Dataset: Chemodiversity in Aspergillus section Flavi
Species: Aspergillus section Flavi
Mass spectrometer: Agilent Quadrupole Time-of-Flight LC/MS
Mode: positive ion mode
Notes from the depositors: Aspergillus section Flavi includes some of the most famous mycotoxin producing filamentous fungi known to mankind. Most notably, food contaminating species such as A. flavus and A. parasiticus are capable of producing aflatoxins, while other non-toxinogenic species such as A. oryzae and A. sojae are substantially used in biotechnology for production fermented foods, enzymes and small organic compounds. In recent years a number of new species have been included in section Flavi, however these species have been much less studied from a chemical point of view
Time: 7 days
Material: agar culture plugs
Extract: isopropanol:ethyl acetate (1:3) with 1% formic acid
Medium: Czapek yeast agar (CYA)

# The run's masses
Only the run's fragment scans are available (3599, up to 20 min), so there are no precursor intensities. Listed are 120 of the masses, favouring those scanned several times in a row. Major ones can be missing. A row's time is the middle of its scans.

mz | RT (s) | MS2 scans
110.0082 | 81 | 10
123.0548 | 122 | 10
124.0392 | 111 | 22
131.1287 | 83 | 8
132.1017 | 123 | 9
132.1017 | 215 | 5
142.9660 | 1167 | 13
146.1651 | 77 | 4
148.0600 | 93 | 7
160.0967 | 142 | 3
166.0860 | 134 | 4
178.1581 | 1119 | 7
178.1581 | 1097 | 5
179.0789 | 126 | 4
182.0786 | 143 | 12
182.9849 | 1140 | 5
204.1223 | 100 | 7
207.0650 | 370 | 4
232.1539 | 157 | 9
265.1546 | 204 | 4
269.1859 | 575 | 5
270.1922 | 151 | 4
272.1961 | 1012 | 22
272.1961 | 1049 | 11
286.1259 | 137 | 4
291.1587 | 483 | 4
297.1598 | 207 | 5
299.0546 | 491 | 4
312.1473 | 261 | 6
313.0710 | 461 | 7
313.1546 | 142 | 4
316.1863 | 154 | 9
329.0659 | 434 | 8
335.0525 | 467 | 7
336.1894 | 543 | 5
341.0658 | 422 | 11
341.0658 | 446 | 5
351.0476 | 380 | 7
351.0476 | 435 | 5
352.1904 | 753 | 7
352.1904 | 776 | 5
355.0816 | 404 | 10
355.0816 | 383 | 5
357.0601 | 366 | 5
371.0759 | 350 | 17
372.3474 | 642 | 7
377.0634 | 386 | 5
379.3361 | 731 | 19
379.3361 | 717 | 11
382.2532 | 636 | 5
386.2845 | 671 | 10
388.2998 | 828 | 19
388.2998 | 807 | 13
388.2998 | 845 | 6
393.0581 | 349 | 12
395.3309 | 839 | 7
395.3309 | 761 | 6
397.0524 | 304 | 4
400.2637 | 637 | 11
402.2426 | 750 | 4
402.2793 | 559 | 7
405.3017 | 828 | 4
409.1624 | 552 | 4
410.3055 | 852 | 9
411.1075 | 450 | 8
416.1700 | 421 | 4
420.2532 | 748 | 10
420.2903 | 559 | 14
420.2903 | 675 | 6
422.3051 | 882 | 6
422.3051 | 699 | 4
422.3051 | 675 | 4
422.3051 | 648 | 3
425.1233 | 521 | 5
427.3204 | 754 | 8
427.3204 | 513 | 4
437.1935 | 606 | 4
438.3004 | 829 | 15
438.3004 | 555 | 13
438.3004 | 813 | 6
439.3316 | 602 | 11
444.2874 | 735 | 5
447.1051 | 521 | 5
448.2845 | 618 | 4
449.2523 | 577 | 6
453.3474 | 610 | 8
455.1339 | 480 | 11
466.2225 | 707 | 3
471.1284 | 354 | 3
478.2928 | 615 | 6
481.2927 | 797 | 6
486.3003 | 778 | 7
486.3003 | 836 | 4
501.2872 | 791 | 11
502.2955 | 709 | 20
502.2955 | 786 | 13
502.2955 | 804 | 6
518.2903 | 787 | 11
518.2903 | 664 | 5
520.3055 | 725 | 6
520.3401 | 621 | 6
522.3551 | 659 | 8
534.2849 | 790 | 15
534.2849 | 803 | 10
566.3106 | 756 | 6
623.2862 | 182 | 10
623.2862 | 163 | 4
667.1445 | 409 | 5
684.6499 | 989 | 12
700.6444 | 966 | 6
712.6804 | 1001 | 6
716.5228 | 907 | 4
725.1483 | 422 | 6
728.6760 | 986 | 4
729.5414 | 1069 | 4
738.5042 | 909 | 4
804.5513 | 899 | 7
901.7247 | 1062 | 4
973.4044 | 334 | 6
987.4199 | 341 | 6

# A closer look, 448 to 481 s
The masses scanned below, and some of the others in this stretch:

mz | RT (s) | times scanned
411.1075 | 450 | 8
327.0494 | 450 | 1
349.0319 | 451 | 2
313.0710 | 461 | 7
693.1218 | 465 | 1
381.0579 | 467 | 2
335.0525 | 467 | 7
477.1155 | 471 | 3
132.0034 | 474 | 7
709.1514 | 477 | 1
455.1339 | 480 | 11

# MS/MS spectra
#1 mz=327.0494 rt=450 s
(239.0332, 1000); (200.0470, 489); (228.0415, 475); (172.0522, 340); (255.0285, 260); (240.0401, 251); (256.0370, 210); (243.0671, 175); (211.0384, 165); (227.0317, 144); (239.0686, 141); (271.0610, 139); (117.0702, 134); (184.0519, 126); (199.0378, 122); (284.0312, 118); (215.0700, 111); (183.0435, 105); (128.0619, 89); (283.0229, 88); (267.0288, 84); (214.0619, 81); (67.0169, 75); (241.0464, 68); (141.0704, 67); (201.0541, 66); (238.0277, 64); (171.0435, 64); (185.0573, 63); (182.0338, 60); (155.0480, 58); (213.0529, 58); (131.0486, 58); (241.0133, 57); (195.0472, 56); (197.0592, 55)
C17H11O7+; most likely C17H10O7 as [M+H]+. No structure assigned. (p = 0.95).
Candidates for C17H10O7 [M+H]+, with the chance of each: 0.10 COc1cc2c(c3oc(=O)c4c(c13)CC(=O)C4=O)C1C=COC1O2 (in silico); 0.06 COc1cc2oc3occc3c2c2oc(=O)c3c(c12)CCOC3=O; 0.04 Tephrosol, COc1cc2c(cc1O)oc(=O)c1c3cc4c(cc3oc21)OCO4; 0.03 2-Hydroxyflemichapparin C, COc1cc2oc(=O)c3c4cc5c(cc4oc3c2cc1O)OCO5; 0.03 Sophoracoumestan B, COc1c(O)ccc2c1oc(=O)c1c3cc4c(cc3oc21)OCO4; 0.74 something else
Annotated peaks: 67.0169 = C4H3O+; 131.0486 = C9H7O+; 155.0480 = C11H7O+; 171.0435 = C11H7O2+; 172.0522 = C11H8O2+•; 183.0435 = C12H7O2+; 184.0519 = C12H8O2+•; 197.0592 = C13H9O2+; 199.0378 = C12H7O3+; 200.0470 = C12H8O3+•; 211.0384 = C13H7O3+; 228.0415 = C13H8O4+•; 256.0370 = C14H8O5+•; 284.0312 = C15H8O6+•

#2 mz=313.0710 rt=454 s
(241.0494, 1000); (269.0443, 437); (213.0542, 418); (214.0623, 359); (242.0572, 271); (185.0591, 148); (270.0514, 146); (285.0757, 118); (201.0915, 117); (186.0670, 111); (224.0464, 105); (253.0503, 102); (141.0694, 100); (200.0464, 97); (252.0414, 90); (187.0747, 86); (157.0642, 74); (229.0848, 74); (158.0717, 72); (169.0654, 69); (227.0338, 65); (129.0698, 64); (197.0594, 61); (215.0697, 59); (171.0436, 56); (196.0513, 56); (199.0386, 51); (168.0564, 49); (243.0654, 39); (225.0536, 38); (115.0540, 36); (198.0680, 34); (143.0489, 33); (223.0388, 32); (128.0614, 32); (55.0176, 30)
[M+H]+, C17H12O6, COc1cc2c(c3oc(=O)c4c(c13)CCC4=O)C1C=COC1O2, Aflatoxin b1 [level 2].
Annotated peaks: 55.0176 = C3H3O+; 115.0540 = C9H7+; 129.0698 = C10H9+; 141.0694 = C11H9+; 157.0642 = C11H9O+; 169.0654 = C12H9O+; 171.0436 = C11H7O2+; 185.0591 = C12H9O2+; 186.0670 = C12H10O2+•; 197.0594 = C13H9O2+; 199.0386 = C12H7O3+; 213.0542 = C13H9O3+; 214.0623 = C13H10O3+•; 215.0697 = C13H11O3+; 224.0464 = C14H8O3+•; 225.0536 = C14H9O3+; 227.0338 = C13H7O4+; 229.0848 = C14H13O3+; 241.0494 = C14H9O4+; 242.0572 = C14H10O4+•; 243.0654 = C14H11O4+; 269.0443 = C15H9O5+; 270.0514 = C15H10O5+•; 285.0757 = C16H13O5+

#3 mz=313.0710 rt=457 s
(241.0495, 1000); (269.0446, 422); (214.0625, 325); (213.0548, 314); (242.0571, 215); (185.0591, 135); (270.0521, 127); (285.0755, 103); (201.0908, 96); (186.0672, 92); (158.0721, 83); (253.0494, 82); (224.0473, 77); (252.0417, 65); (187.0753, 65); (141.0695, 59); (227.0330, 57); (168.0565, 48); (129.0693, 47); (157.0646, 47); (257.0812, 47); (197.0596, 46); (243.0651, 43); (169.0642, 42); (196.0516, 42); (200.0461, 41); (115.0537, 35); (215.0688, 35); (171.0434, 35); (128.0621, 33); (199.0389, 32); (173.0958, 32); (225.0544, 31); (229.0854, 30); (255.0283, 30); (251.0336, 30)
Neutral formula C17H12O6 ([M+H]+); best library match Aflatoxin b1, SMILES COc1cc2c(c3oc(=O)c4c(c13)CCC4=O)C1C=COC1O2.
Annotated peaks: 115.0537 = C9H7+; 129.0693 = C10H9+; 141.0695 = C11H9+; 157.0646 = C11H9O+; 169.0642 = C12H9O+; 171.0434 = C11H7O2+; 185.0591 = C12H9O2+; 197.0596 = C13H9O2+; 199.0389 = C12H7O3+; 213.0548 = C13H9O3+; 214.0625 = C13H10O3+•; 225.0544 = C14H9O3+; 227.0330 = C13H7O4+; 229.0854 = C14H13O3+; 241.0495 = C14H9O4+; 242.0571 = C14H10O4+•; 243.0651 = C14H11O4+; 253.0494 = C15H9O4+; 257.0812 = C15H13O4+; 269.0446 = C15H9O5+; 270.0521 = C15H10O5+•; 285.0755 = C16H13O5+

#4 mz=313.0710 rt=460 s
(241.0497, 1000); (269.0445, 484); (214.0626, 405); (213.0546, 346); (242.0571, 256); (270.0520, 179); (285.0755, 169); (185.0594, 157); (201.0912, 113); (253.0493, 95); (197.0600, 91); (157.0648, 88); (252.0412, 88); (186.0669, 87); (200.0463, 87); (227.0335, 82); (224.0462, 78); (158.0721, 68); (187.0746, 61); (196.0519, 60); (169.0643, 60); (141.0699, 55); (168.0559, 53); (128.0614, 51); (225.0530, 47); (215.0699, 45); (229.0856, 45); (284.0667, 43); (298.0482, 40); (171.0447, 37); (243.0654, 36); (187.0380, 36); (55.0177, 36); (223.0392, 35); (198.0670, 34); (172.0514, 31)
[M+H]+, C17H12O6, c12c(c3c(OC)cc4c(c3oc1=O)C1C=COC1O4)CCC2=O, Aflatoxin b1 [level 2].
Annotated peaks: 55.0177 = C3H3O+; 141.0699 = C11H9+; 157.0648 = C11H9O+; 169.0643 = C12H9O+; 171.0447 = C11H7O2+; 185.0594 = C12H9O2+; 197.0600 = C13H9O2+; 213.0546 = C13H9O3+; 214.0626 = C13H10O3+•; 215.0699 = C13H11O3+; 227.0335 = C13H7O4+; 229.0856 = C14H13O3+; 241.0497 = C14H9O4+; 242.0571 = C14H10O4+•; 243.0654 = C14H11O4+; 253.0493 = C15H9O4+; 269.0445 = C15H9O5+; 270.0520 = C15H10O5+•; 285.0755 = C16H13O5+

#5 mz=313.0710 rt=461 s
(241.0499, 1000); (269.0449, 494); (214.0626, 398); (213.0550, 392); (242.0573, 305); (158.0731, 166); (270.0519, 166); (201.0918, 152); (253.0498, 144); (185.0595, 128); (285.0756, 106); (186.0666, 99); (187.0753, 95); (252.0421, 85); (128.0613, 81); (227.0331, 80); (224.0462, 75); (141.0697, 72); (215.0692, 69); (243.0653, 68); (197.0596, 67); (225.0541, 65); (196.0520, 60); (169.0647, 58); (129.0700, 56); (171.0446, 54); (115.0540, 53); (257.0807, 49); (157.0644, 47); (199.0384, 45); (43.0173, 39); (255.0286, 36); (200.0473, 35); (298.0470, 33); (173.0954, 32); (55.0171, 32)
[M+H]+, C17H12O6, COc1cc2c(c3oc(=O)c4c(c13)CCC4=O)C1C=COC1O2, Aflatoxin b1 [level 2].
Annotated peaks: 43.0173 = C2H3O+; 55.0171 = C3H3O+; 115.0540 = C9H7+; 129.0700 = C10H9+; 141.0697 = C11H9+; 157.0644 = C11H9O+; 158.0731 = C11H10O+•; 169.0647 = C12H9O+; 171.0446 = C11H7O2+; 185.0595 = C12H9O2+; 197.0596 = C13H9O2+; 199.0384 = C12H7O3+; 213.0550 = C13H9O3+; 214.0626 = C13H10O3+•; 215.0692 = C13H11O3+; 225.0541 = C14H9O3+; 227.0331 = C13H7O4+; 241.0499 = C14H9O4+; 242.0573 = C14H10O4+•; 243.0653 = C14H11O4+; 253.0498 = C15H9O4+; 257.0807 = C15H13O4+; 269.0449 = C15H9O5+; 270.0519 = C15H10O5+•; 285.0756 = C16H13O5+

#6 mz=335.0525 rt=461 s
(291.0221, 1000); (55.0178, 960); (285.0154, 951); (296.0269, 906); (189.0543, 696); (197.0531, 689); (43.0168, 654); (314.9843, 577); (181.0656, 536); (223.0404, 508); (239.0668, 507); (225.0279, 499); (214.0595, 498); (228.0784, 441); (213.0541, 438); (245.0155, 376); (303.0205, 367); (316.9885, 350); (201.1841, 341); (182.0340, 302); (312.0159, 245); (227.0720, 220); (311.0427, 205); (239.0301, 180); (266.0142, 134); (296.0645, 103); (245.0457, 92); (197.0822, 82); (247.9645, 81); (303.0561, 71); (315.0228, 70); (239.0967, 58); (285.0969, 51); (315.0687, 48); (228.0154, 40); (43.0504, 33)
Ion formula probably C17H12NaO6+. A better scan would help confirm this.

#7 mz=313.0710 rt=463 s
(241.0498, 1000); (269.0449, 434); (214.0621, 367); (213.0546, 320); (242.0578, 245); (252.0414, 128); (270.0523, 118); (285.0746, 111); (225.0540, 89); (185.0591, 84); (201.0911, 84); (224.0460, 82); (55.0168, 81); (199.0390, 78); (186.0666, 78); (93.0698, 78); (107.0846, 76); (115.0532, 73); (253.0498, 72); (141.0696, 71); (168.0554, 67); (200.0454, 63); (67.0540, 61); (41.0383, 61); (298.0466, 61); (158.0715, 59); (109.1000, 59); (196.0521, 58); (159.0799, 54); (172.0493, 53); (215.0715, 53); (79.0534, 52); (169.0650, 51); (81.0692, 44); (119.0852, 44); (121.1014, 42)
Neutral formula C17H12O6 ([M+H]+); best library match Aflatoxin b1, SMILES COc1cc2c(c3oc(=O)c4c(c13)CCC4=O)C1C=COC1O2. Class: Coumarins and derivatives.
Annotated peaks: 55.0168 = C3H3O+; 115.0532 = C9H7+; 141.0696 = C11H9+; 169.0650 = C12H9O+; 185.0591 = C12H9O2+; 199.0390 = C12H7O3+; 213.0546 = C13H9O3+; 214.0621 = C13H10O3+•; 225.0540 = C14H9O3+; 241.0498 = C14H9O4+; 242.0578 = C14H10O4+•; 252.0414 = C15H8O4+•; 253.0498 = C15H9O4+; 269.0449 = C15H9O5+; 270.0523 = C15H10O5+•; 285.0746 = C16H13O5+

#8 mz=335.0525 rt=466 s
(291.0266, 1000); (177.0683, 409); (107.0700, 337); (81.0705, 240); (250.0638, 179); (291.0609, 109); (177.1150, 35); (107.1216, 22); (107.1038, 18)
[M+Na]+ of C17H12O6; best candidate, uncertain: Aflatoxin b1, COc1cc2c(c3oc(=O)c4c(c13)CCC4=O)C1C=COC1O2.

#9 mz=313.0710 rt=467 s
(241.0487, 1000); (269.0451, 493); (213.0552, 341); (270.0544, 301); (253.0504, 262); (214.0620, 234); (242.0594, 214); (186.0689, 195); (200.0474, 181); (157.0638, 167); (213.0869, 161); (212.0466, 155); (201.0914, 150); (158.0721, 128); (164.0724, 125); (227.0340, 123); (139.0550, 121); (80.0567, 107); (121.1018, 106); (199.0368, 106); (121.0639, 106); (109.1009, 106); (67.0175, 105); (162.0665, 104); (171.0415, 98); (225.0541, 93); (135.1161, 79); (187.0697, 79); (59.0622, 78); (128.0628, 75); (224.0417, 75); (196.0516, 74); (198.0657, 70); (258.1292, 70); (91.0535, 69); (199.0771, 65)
[M+H]+ of C17H12O6; best candidate, uncertain: Aflatoxin b1, COc1cc2c(c3oc(=O)c4c(c13)CCC4=O)C1C=COC1O2.

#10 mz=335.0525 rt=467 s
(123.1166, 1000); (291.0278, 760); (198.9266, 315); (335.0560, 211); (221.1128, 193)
Composition C17H12NaO6+; not identified further. A better scan would help confirm this. Much of the strong signal is not assigned to this ion.

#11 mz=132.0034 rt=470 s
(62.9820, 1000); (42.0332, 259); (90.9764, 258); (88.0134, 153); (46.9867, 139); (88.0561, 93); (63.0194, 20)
Reads as inorganic or metal-containing ion. (p = 0.80)

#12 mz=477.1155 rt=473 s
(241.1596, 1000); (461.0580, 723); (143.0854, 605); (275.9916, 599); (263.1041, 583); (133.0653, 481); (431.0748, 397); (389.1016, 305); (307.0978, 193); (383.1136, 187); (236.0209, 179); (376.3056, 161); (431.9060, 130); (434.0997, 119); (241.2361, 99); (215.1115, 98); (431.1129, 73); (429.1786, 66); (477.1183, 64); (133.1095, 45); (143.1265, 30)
Mass differences fit C2H6O to 431.0748. Low-mass fragments fit 143.0854 C11H11+.

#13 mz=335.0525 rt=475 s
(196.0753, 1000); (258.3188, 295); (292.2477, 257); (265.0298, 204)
Ion formula probably C17H12NaO6+. A better scan would help confirm this. Much of the strong signal is not assigned to this ion.

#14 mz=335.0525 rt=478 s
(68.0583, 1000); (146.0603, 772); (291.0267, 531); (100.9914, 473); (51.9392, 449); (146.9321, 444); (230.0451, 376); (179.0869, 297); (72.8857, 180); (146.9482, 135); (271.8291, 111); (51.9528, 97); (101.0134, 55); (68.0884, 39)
Ion formula probably C17H12NaO6+. A better scan would help confirm this. Much of the strong signal is not assigned to this ion.

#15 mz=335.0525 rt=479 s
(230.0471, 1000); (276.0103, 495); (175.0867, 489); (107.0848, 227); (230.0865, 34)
Ion formula probably C17H12NaO6+. A better scan would help confirm this. Much of the strong signal is not assigned to this ion.

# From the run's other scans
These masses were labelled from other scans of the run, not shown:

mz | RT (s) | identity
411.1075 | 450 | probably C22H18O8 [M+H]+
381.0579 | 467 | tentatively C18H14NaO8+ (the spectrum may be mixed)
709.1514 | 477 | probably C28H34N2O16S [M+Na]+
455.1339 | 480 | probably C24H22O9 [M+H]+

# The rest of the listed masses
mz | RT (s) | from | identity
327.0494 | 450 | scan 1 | probably C17H10O7 [M+H]+
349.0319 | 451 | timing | probably [M+Na]+ of the molecule that gives 327.0494 (C17H10O7)
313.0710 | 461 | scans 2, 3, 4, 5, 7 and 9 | putatively Aflatoxin b1, C17H12O6 [M+H]+
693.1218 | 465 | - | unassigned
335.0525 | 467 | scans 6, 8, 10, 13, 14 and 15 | tentatively Aflatoxin b1, C17H12O6 [M+Na]+
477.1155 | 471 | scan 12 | unassigned
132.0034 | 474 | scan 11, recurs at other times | probably an inorganic or metal-containing ion (perhaps background, or a peak's tail)

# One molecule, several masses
- At 450 s, 2 masses probably come from one molecule, C17H10O7: 327.0494 [M+H]+ and 349.0319 [M+Na]+.